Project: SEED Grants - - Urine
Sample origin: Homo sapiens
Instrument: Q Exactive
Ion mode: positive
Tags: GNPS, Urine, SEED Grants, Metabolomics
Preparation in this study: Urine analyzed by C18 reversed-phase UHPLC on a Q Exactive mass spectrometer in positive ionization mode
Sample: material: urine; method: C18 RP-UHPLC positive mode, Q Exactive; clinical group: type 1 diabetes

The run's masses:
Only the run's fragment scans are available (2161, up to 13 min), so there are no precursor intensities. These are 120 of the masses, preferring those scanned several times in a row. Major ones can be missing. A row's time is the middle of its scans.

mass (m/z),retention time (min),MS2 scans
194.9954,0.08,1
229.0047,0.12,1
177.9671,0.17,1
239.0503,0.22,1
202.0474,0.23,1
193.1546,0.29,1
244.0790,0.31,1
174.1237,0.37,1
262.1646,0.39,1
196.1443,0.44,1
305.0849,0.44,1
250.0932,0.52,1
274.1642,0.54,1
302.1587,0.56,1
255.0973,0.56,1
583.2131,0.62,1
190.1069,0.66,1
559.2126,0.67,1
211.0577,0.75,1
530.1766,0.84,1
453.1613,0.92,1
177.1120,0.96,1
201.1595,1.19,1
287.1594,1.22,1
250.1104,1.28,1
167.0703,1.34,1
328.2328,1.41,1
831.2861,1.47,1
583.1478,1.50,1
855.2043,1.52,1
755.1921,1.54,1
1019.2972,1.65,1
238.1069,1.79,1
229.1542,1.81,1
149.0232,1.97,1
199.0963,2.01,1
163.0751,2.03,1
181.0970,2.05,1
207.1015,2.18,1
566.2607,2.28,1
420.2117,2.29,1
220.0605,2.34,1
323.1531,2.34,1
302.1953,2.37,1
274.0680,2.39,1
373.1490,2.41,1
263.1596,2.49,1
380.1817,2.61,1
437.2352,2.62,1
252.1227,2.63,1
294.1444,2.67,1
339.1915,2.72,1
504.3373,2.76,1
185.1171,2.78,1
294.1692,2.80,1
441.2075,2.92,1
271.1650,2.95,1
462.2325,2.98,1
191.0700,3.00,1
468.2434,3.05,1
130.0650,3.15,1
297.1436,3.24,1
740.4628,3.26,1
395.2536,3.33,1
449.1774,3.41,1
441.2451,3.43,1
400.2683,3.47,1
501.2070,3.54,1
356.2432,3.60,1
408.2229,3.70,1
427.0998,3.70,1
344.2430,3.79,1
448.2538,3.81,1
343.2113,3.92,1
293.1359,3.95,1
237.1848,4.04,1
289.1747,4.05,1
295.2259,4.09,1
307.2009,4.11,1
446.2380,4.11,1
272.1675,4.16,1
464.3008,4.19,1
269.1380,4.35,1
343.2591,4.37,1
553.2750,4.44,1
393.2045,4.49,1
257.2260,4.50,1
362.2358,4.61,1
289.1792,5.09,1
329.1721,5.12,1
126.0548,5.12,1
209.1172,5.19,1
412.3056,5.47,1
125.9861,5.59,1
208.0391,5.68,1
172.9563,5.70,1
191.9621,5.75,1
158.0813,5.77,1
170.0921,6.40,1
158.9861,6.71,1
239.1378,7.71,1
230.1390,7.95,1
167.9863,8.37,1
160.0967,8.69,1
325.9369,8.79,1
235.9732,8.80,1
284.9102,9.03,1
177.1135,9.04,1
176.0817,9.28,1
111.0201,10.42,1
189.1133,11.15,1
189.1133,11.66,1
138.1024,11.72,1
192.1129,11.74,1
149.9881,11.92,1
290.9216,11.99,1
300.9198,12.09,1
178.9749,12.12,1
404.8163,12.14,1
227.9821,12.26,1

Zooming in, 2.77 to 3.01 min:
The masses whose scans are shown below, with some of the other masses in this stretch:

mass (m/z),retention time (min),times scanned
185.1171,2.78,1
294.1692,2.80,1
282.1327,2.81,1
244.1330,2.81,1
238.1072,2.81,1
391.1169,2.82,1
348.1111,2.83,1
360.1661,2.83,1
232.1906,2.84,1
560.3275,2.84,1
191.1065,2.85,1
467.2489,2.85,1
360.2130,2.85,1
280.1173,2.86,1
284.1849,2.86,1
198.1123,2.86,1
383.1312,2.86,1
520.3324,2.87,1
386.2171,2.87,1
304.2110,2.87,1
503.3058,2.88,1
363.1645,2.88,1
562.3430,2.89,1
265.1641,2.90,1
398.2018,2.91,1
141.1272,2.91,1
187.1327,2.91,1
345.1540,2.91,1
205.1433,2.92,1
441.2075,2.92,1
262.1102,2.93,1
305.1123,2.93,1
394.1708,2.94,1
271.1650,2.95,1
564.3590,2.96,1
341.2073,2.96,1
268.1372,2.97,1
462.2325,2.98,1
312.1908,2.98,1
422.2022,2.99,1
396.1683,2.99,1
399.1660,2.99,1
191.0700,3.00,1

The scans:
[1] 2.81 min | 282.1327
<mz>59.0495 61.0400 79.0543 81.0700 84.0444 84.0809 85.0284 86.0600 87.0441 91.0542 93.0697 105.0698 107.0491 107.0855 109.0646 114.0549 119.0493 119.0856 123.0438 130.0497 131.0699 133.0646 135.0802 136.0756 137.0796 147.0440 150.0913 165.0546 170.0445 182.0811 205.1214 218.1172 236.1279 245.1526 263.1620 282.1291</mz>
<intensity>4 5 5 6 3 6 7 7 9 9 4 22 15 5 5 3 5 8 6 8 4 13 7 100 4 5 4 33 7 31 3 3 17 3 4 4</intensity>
Ion C14H20NO5+, likely [M+H]+ of C14H19NO5; structure open. Confidence 0.97. Likely class: Carboxylic acids and derivatives.
Ranked candidates for C14H19NO5 [M+H]+: CC(C)C(O)C(=O)NC(Cc1ccc(O)cc1)C(=O)O (in silico) (0.11) | other (0.89)
Peak assignments: m/z 59.0495 C3H7O+ | m/z 79.0543 C6H7+ | m/z 81.0700 C6H9+ | m/z 84.0809 C5H10N+ | m/z 85.0284 C4H5O2+ | m/z 86.0600 C4H8NO+ | m/z 87.0441 C4H7O2+ | m/z 91.0542 C7H7+ | m/z 105.0698 C8H9+ | m/z 107.0491 C7H7O+ | m/z 107.0855 C8H11+ | m/z 109.0646 C7H9O+ | m/z 119.0493 C8H7O+ | m/z 119.0856 C9H11+ | m/z 123.0438 C7H7O2+ | m/z 130.0497 C5H8NO3+ | m/z 133.0646 C9H9O+ | m/z 135.0802 C9H11O+ | m/z 136.0756 C8H10NO+ | m/z 147.0440 C9H7O2+ | m/z 165.0546 C9H9O3+ | m/z 170.0445 C7H8NO4+ | m/z 182.0811 C9H12NO3+ | m/z 236.1279 C13H18NO3+ (loss of CH2O2)

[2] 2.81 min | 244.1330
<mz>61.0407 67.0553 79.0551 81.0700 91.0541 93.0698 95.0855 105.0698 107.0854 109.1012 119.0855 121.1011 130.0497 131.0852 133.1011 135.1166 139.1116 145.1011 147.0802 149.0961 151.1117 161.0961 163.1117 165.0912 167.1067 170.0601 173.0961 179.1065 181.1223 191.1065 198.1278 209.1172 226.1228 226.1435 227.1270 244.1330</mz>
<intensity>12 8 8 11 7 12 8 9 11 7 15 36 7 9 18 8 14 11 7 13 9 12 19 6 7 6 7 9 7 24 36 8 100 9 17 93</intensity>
Ion C15H18NO2+, likely [M+H]+ of C15H17NO2; structure open. Confidence 0.72.
Peak assignments: m/z 79.0551 C6H7+ | m/z 81.0700 C6H9+ | m/z 91.0541 C7H7+ | m/z 93.0698 C7H9+ | m/z 95.0855 C7H11+ | m/z 105.0698 C8H9+ | m/z 107.0854 C8H11+ | m/z 109.1012 C8H13+ | m/z 119.0855 C9H11+ | m/z 121.1011 C9H13+ | m/z 131.0852 C10H11+ | m/z 133.1011 C10H13+ | m/z 135.1166 C10H15+ | m/z 139.1116 C9H15O+ | m/z 145.1011 C11H13+ (loss of C4H5NO2) | m/z 147.0802 C10H11O+ (loss of C5H7NO) | m/z 149.0961 C10H13O+ (loss of C5H5NO) | m/z 151.1117 C10H15O+ (loss of C5H3NO) | m/z 161.0961 C11H13O+ (loss of C4H5NO) | m/z 163.1117 C11H15O+ (loss of C4H3NO) | m/z 165.0912 C10H13O2+ (loss of C5H5N) | m/z 167.1067 C10H15O2+ (loss of C5H3N) | m/z 170.0601 C11H8NO+ (loss of C4H10O) | m/z 173.0961 C12H13O+ (loss of C3H5NO) | m/z 179.1065 C11H15O2+ (loss of C4H3N) | m/z 191.1065 C12H15O2+ (loss of C3H3N) | m/z 198.1278 C14H16N+ (loss of CH2O2) | m/z 226.1228 C15H16NO+ (loss of H2O) | m/z 244.1330 C15H18NO2+ (precursor)

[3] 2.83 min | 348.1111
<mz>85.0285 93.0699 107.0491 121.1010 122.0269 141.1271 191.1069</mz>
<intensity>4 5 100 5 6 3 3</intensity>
Ranked ion formulas (unconfirmed): C14H22NO7S+, score 0.82. Under C14H22NO7S+: assigned ions: 122.0269 C3H8NO2S+, 121.1010 C9H13+, 107.0491 C7H7O+, 93.0699 C7H9+, 85.0285 C4H5O2+.

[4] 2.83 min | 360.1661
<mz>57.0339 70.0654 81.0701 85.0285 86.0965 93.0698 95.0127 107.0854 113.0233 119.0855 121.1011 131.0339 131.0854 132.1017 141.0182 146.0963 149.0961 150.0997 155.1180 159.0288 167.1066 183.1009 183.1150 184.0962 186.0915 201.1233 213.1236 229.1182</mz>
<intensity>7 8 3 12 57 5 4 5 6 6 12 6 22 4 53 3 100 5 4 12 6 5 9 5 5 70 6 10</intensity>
Ion formula C16H26NO8+; adduct and structure open. Confidence 0.96. Likely class: Organooxygen compounds.
Peak assignments: m/z 57.0339 C3H5O+ | m/z 85.0285 C4H5O2+ | m/z 93.0698 C7H9+ | m/z 107.0854 C8H11+ | m/z 113.0233 C5H5O3+ | m/z 119.0855 C9H11+ | m/z 121.1011 C9H13+ | m/z 131.0339 C5H7O4+ | m/z 131.0854 C10H11+ | m/z 141.0182 C6H5O4+ | m/z 149.0961 C10H13O+ | m/z 159.0288 C6H7O5+ | m/z 167.1066 C10H15O2+ | m/z 183.1009 C10H15O3+ | m/z 184.0962 C9H14NO3+ | m/z 186.0915 C12H12NO+

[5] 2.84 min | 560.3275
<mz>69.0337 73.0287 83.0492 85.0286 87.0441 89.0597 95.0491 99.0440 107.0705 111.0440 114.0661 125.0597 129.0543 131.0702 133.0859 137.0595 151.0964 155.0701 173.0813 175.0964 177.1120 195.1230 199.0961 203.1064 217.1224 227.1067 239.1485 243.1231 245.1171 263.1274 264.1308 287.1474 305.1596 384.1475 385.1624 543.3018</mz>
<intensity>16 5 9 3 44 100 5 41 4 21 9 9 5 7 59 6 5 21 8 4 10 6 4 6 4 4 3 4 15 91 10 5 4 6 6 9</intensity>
Ion C24H50NO13+, likely [M+NH4]+ of C24H46O13; structure open. Confidence 0.95.
Peak assignments: m/z 69.0337 C4H5O+ | m/z 73.0287 C3H5O2+ | m/z 83.0492 C5H7O+ | m/z 87.0441 C4H7O2+ | m/z 89.0597 C4H9O2+ | m/z 95.0491 C6H7O+ | m/z 99.0440 C5H7O2+ | m/z 111.0440 C6H7O2+ | m/z 125.0597 C7H9O2+ | m/z 129.0543 C6H9O3+ | m/z 131.0702 C6H11O3+ | m/z 133.0859 C6H13O3+ | m/z 137.0595 C8H9O2+ | m/z 151.0964 C6H15O4+ | m/z 155.0701 C8H11O3+ | m/z 173.0813 C8H13O4+ | m/z 177.1120 C8H17O4+ | m/z 195.1230 C8H19O5+ | m/z 203.1064 C13H15O2+ | m/z 217.1224 C14H17O2+ | m/z 245.1171 C15H17O3+ | m/z 263.1274 C15H19O4+ | m/z 305.1596 C14H25O7+ | m/z 543.3018 C24H47O13+ (loss of NH3)

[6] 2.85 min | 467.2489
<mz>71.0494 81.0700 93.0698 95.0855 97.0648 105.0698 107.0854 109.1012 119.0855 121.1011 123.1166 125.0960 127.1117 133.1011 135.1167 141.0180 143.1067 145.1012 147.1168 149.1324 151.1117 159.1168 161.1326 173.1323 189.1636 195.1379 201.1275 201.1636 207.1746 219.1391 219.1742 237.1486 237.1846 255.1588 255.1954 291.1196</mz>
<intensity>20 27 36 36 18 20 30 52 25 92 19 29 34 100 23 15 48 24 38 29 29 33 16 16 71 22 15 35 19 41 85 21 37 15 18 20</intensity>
Ranked ion formulas (unconfirmed): C21H39O11+, score 0.86. If right, neutral C21H38O11, [M+H]+. Under C21H39O11+: fragment formulas: 255.1954 C15H27O3+, 255.1588 C14H23O4+, 237.1846 C15H25O2+, 237.1486 C14H21O3+, 219.1742 C15H23O+, 207.1746 C14H23O+, 201.1636 C15H21+, 201.1275 C14H17O+, 195.1379 C12H19O2+, 189.1636 C14H21+, 173.1323 C13H17+, 161.1326 C12H17+, 159.1168 C12H15+, 151.1117 C10H15O+, 149.1324 C11H17+, 147.1168 C11H15+, 145.1012 C11H13+, 143.1067 C8H15O2+, 141.0180 C6H5O4+, 135.1167 C10H15+, 133.1011 C10H13+, 127.1117 C8H15O+, 125.0960 C8H13O+, 123.1166 C9H15+, 121.1011 C9H13+, 119.0855 C9H11+, 109.1012 C8H13+, 107.0854 C8H11+, 105.0698 C8H9+, 97.0648 C6H9O+, 95.0855 C7H11+, 93.0698 C7H9+, 81.0700 C6H9+, 71.0494 C4H7O+.

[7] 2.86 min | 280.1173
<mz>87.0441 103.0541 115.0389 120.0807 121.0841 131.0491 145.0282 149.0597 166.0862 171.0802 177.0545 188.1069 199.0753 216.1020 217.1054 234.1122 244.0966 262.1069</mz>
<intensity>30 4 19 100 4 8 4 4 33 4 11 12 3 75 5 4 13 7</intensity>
Ion C14H18NO5+, likely [M+H]+ of C14H17NO5; structure open. Confidence 0.97. Likely class: Carboxylic acids and derivatives.
Ranked candidates for C14H17NO5 [M+H]+: 5-[[(1S)-1-carboxy-2-phenylethyl]amino]-5-oxopentanoic acid, O=C(O)CCCC(=O)NC(Cc1ccccc1)C(=O)O (0.14) | CC(CC(=O)NC(Cc1ccccc1)C(=O)O)C(=O)O (in silico) (0.04) | CC(CC(=O)O)C(=O)NC(Cc1ccccc1)C(=O)O (in silico) (0.04) | other (0.78)
Peak assignments: m/z 87.0441 C4H7O2+ | m/z 103.0541 C8H7+ | m/z 115.0389 C5H7O3+ | m/z 120.0807 C8H10N+ | m/z 131.0491 C9H7O+ | m/z 166.0862 C9H12NO2+ | m/z 177.0545 C10H9O3+ | m/z 188.1069 C12H14NO+ (loss of C2H4O4) | m/z 216.1020 C13H14NO2+ (loss of CH2O2 + H2O) | m/z 234.1122 C13H16NO3+ (loss of CH2O2) | m/z 244.0966 C14H14NO3+ (loss of 2 H2O) | m/z 262.1069 C14H16NO4+ (loss of H2O)

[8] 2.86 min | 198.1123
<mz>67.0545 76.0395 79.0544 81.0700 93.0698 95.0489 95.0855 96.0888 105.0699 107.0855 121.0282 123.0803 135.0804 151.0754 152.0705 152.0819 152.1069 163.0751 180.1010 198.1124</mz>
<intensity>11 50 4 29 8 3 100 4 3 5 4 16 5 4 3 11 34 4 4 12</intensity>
Ion formula C10H16NO3+; adduct and structure open. Confidence 1.00.
Peak assignments: m/z 67.0545 C5H7+ | m/z 76.0395 C2H6NO2+ | m/z 79.0544 C6H7+ | m/z 81.0700 C6H9+ | m/z 93.0698 C7H9+ | m/z 95.0855 C7H11+ | m/z 107.0855 C8H11+ (loss of C2H5NO3) | m/z 121.0282 C7H5O2+ | m/z 123.0803 C8H11O+ (loss of C2H5NO2) | m/z 135.0804 C9H11O+ (loss of CH5NO2) | m/z 152.1069 C9H14NO+ (loss of CH2O2) | m/z 180.1010 C10H14NO2+ (loss of H2O) | m/z 198.1124 C10H16NO3+ (precursor)

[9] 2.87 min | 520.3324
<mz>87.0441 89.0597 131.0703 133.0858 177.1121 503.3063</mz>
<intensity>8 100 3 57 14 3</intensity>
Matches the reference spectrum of undecaethylene glycol. Formula C22H46O12, ion [M+NH4]+, structure OCCOCCOCCOCCOCCOCCOCCOCCOCCOCCOCCO. Compound class: Organic oxygen compounds / Organooxygen compounds.
Peak assignments: m/z 87.0441 C4H7O2+ | m/z 89.0597 C4H9O2+ from *CCOCCO | m/z 131.0703 C6H11O3+ | m/z 133.0858 C6H13O3+ from *CCOCCOCCO | m/z 177.1121 C8H17O4+ from *CCOCCOCCOCCO | m/z 503.3063 C22H47O12+ (loss of NH3)

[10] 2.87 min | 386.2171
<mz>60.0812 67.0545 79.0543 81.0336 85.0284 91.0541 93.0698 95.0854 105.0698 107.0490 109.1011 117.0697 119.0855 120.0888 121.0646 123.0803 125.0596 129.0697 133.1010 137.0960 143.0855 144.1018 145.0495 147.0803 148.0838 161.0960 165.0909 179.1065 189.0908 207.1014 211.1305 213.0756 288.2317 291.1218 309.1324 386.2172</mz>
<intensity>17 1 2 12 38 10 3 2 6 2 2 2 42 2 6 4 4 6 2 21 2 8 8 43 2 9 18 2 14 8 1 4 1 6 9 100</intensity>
Ion C19H32NO7+, likely [M+H]+ of C19H31NO7; structure open. Confidence 0.91. Likely class: Fatty Acyls.
Peak assignments: m/z 60.0812 C3H10N+ | m/z 79.0543 C6H7+ | m/z 81.0336 C5H5O+ | m/z 85.0284 C4H5O2+ | m/z 91.0541 C7H7+ | m/z 93.0698 C7H9+ | m/z 95.0854 C7H11+ | m/z 105.0698 C8H9+ | m/z 107.0490 C7H7O+ | m/z 109.1011 C8H13+ | m/z 119.0855 C9H11+ | m/z 121.0646 C8H9O+ | m/z 123.0803 C8H11O+ | m/z 125.0596 C7H9O2+ | m/z 129.0697 C10H9+ | m/z 133.1010 C10H13+ | m/z 137.0960 C9H13O+ | m/z 144.1018 C7H14NO2+ | m/z 145.0495 C6H9O4+ | m/z 147.0803 C10H11O+ | m/z 161.0960 C11H13O+ | m/z 165.0909 C10H13O2+ | m/z 189.0908 C12H13O2+ | m/z 207.1014 C12H15O3+ | m/z 213.0756 C10H13O5+ | m/z 291.1218 C16H19O5+ | m/z 309.1324 C16H21O6+ | m/z 386.2172 C19H32NO7+ (precursor)

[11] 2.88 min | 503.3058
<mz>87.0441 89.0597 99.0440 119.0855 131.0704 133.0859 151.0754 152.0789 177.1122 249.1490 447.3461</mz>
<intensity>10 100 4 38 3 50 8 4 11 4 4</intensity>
Comes out with scan 9, and together they fit one molecule, C22H46O12, as [M+NH4]+ there and [M+H]+ here. [M+H]+ of C22H46O12. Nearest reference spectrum undecaethylene glycol, OCCOCCOCCOCCOCCOCCOCCOCCOCCOCCOCCO; the fit is partial, so an isomer is as likely.
Peak assignments: m/z 87.0441 C4H7O2+ | m/z 89.0597 C4H9O2+ | m/z 131.0704 C6H11O3+ | m/z 133.0859 C6H13O3+ | m/z 177.1122 C8H17O4+

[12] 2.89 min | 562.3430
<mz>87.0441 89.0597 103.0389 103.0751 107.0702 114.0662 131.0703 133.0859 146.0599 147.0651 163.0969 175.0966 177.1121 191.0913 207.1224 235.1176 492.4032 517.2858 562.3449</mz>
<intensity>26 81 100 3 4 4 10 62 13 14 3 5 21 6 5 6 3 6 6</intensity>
Ion C24H52NO13+, likely [M+NH4]+ of C24H48O13; structure open. Confidence 0.99. Likely class: Carboxylic acids and derivatives.
Ranked candidates for C24H48O13 [M+NH4]+: CCOC(=O)COCCOCCOCCOCCOCCOCCOCCOCCOCCOCCO (in silico) (0.19) | COC(=O)CCOCCOCCOCCOCCOCCOCCOCCOCCOCCOCCO (0.03) | other (0.78)
Peak assignments: m/z 87.0441 C4H7O2+ | m/z 89.0597 C4H9O2+ | m/z 103.0389 C4H7O3+ | m/z 107.0702 C4H11O3+ | m/z 131.0703 C6H11O3+ | m/z 133.0859 C6H13O3+ | m/z 147.0651 C6H11O4+ | m/z 175.0966 C8H15O4+ | m/z 177.1121 C8H17O4+ | m/z 191.0913 C8H15O5+ | m/z 207.1224 C9H19O5+ | m/z 235.1176 C10H19O6+ | m/z 517.2858 C22H45O13+ (loss of C2H7N) | m/z 562.3449 C24H52NO13+ (precursor)

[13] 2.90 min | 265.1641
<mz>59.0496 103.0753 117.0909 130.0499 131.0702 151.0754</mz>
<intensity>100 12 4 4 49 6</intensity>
Ion C12H25O6+, likely [M+H]+ of C12H24O6; structure open. Confidence 0.99.
Ranked candidates for C12H24O6 [M+H]+: CC(O)COC(C)COC(C)COC(C)C(=O)O (in silico) (0.16) | 2-[2-(2-hydroxypropoxy)propoxy]propyl 2-hydroxypropanoate, CC(O)COC(C)COC(C)COC(=O)C(C)O (0.11) | CC(CO)OCC(C)OCC(C)OCC(O)C=O (0.03) | other (0.70)
Peak assignments: m/z 59.0496 C3H7O+ | m/z 103.0753 C5H11O2+ | m/z 117.0909 C6H13O2+ | m/z 131.0702 C6H11O3+ | m/z 151.0754 C9H11O2+

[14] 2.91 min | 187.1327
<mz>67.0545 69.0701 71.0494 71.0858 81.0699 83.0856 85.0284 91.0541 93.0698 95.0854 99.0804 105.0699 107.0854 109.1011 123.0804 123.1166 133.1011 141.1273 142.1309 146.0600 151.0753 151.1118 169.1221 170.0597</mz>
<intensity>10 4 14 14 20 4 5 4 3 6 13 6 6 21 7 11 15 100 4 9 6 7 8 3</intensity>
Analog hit: 3-hydroxy-8-undecenoic acid | CCC=CCCCCC(O)CC(=O)O | [M+H]+ | delta -14.0157 | -CH2. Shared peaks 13, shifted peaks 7. So [M+H]+ of C10H18O3. The scaffold is a hypothesis.
Peak assignments: m/z 67.0545 C5H7+ | m/z 69.0701 C5H9+ | m/z 71.0494 C4H7O+ | m/z 71.0858 C5H11+ | m/z 81.0699 C6H9+ | m/z 83.0856 C6H11+ | m/z 91.0541 C7H7+ | m/z 93.0698 C7H9+ | m/z 95.0854 C7H11+ (loss of C3H8O3) | m/z 105.0699 C8H9+ | m/z 107.0854 C8H11+ | m/z 109.1011 C8H13+ (loss of C2H6O3) | m/z 123.0804 C8H11O+ | m/z 123.1166 C9H15+ (loss of CH2O2 + H2O) | m/z 133.1011 C10H13+ (loss of 3 H2O) | m/z 141.1273 C9H17O+ (loss of CH2O2) | m/z 151.1118 C10H15O+ (loss of 2 H2O) | m/z 169.1221 C10H17O2+ (loss of H2O)

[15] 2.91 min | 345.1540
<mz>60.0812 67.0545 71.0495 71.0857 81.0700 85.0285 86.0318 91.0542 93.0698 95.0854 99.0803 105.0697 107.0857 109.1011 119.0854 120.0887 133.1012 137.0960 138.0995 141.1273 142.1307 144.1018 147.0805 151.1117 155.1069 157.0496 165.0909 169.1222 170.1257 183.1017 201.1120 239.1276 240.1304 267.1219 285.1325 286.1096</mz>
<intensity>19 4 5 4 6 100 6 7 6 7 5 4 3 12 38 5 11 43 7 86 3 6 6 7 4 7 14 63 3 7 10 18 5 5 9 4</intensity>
Ion formula C16H25O8+; adduct and structure open. Confidence 0.94.
Peak assignments: m/z 67.0545 C5H7+ | m/z 71.0495 C4H7O+ | m/z 81.0700 C6H9+ | m/z 85.0285 C4H5O2+ | m/z 91.0542 C7H7+ | m/z 93.0698 C7H9+ | m/z 95.0854 C7H11+ | m/z 99.0803 C6H11O+ | m/z 109.1011 C8H13+ | m/z 119.0854 C9H11+ | m/z 133.1012 C10H13+ | m/z 137.0960 C9H13O+ | m/z 141.1273 C9H17O+ | m/z 147.0805 C10H11O+ | m/z 151.1117 C10H15O+ | m/z 157.0496 C7H9O4+ | m/z 165.0909 C10H13O2+ | m/z 169.1222 C10H17O2+ | m/z 183.1017 C10H15O3+ | m/z 201.1120 C10H17O4+ | m/z 239.1276 C13H19O4+ | m/z 267.1219 C14H19O5+ (loss of C2H6O3) | m/z 285.1325 C14H21O6+ (loss of C2H4O2)

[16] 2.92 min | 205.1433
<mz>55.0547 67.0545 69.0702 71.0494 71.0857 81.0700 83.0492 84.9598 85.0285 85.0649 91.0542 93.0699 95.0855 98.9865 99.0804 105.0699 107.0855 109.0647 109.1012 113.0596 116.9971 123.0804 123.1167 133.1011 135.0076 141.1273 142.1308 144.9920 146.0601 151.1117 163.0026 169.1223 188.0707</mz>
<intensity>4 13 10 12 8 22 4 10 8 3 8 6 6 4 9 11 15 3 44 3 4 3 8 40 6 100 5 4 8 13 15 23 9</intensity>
Ion C10H21O4+, likely [M+H]+ of C10H20O4; structure open. Confidence 0.97.
Peak assignments: m/z 67.0545 C5H7+ | m/z 69.0702 C5H9+ | m/z 71.0494 C4H7O+ | m/z 71.0857 C5H11+ | m/z 81.0700 C6H9+ | m/z 83.0492 C5H7O+ | m/z 85.0285 C4H5O2+ | m/z 91.0542 C7H7+ | m/z 93.0699 C7H9+ | m/z 95.0855 C7H11+ | m/z 99.0804 C6H11O+ | m/z 105.0699 C8H9+ | m/z 107.0855 C8H11+ | m/z 109.1012 C8H13+ | m/z 123.1167 C9H15+ | m/z 133.1011 C10H13+ | m/z 141.1273 C9H17O+ (loss of CH2O2 + H2O) | m/z 151.1117 C10H15O+ (loss of 3 H2O) | m/z 169.1223 C10H17O2+ (loss of 2 H2O)

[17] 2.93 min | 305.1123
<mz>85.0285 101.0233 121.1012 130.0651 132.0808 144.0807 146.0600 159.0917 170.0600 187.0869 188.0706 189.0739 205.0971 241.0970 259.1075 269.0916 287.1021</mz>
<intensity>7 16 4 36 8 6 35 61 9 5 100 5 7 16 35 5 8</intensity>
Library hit: 2-(3-carboxypropanoylamino)-3-indol-3-ylpropanoic acid; C15H16N2O5; [M+H]+; O=C(O)CCC(O)=NC(Cc1c[nH]c2ccccc12)C(=O)O.
Peak assignments: m/z 101.0233 C4H5O3+ | m/z 130.0651 C9H8N+ indolylmethyl (quinolinium) | m/z 132.0808 C9H10N+ from *Cc1c[nH]c2ccccc12 | m/z 144.0807 C10H10N+ | m/z 146.0600 C9H8NO+ | m/z 159.0917 C10H11N2+ tryptophan immonium | m/z 170.0600 C11H8NO+ | m/z 187.0869 C11H11N2O+ | m/z 188.0706 C11H10NO2+ from *C(Cc1c[nH]c2ccccc12)C(=O)O | m/z 205.0971 C11H13N2O2+ | m/z 241.0970 C14H13N2O2+ (loss of CH2O2 + H2O) | m/z 259.1075 C14H15N2O3+ (loss of CH2O2) | m/z 269.0916 C15H13N2O3+ (loss of 2 H2O) | m/z 287.1021 C15H15N2O4+ (loss of H2O)

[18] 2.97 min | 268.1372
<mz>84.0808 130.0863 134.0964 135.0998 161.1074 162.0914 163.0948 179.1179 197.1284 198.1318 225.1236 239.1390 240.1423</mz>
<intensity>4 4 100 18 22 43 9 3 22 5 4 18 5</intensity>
Low-mass fragments fit 134.0964 C9H12N+.

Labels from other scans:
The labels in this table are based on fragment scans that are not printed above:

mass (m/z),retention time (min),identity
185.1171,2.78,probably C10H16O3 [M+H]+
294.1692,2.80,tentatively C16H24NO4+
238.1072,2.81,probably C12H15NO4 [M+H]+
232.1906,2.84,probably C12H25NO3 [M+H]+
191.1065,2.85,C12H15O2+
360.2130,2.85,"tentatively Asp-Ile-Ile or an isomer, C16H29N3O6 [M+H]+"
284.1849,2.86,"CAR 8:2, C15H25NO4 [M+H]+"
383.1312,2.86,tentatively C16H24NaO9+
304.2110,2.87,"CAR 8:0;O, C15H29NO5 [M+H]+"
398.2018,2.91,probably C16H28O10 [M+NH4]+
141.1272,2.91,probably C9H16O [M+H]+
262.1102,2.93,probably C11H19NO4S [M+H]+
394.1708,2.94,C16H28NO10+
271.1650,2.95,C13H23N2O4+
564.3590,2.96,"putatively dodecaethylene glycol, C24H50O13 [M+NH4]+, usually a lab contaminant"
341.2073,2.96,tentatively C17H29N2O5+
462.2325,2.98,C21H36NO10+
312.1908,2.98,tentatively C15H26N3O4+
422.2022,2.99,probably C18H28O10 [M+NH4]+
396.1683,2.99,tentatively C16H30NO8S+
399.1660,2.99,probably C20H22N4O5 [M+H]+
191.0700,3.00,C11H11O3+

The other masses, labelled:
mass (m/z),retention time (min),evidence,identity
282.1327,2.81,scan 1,probably C14H19NO5 [M+H]+
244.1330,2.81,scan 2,probably C15H17NO2 [M+H]+
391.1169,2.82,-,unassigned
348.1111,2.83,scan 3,unassigned
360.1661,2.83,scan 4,C16H26NO8+
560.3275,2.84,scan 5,probably C24H46O13 [M+NH4]+
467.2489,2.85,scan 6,unassigned
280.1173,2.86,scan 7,probably C14H17NO5 [M+H]+
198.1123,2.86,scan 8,C10H16NO3+
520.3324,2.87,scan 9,"putatively undecaethylene glycol, C22H46O12 [M+NH4]+, usually a lab contaminant"
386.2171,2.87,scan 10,probably C19H31NO7 [M+H]+
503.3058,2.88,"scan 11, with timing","probably [M+H]+ of the molecule that gives 520.3324 (putatively undecaethylene glycol), usually a lab contaminant"
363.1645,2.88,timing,probably [M+H-H2O]+ of the molecule that gives 398.2018 (C16H28O10)
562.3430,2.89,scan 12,probably C24H48O13 [M+NH4]+
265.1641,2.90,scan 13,probably C12H24O6 [M+H]+
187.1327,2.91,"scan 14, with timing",probably [M+H-H2O]+ of the molecule that gives 205.1433 (C10H20O4)
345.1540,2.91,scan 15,C16H25O8+
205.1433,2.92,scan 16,probably C10H20O4 [M+H]+
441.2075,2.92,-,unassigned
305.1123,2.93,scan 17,"putatively 2-(3-carboxypropanoylamino)-3-indol-3-ylpropanoic acid, C15H16N2O5 [M+H]+"
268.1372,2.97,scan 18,unassigned

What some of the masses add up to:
- At 2.87 min, 2 masses probably come from one molecule, putatively undecaethylene glycol (C22H46O12), usually a lab contaminant: 520.3324 [M+NH4]+ and 503.3058 [M+H]+.
- At 2.91 min, 2 masses probably come from one molecule, C16H28O10: 398.2018 [M+NH4]+ and 363.1645 [M+H-H2O]+.
- At 2.92 min, 2 masses probably come from one molecule, C10H20O4: 205.1433 [M+H]+ and 187.1327 [M+H-H2O]+.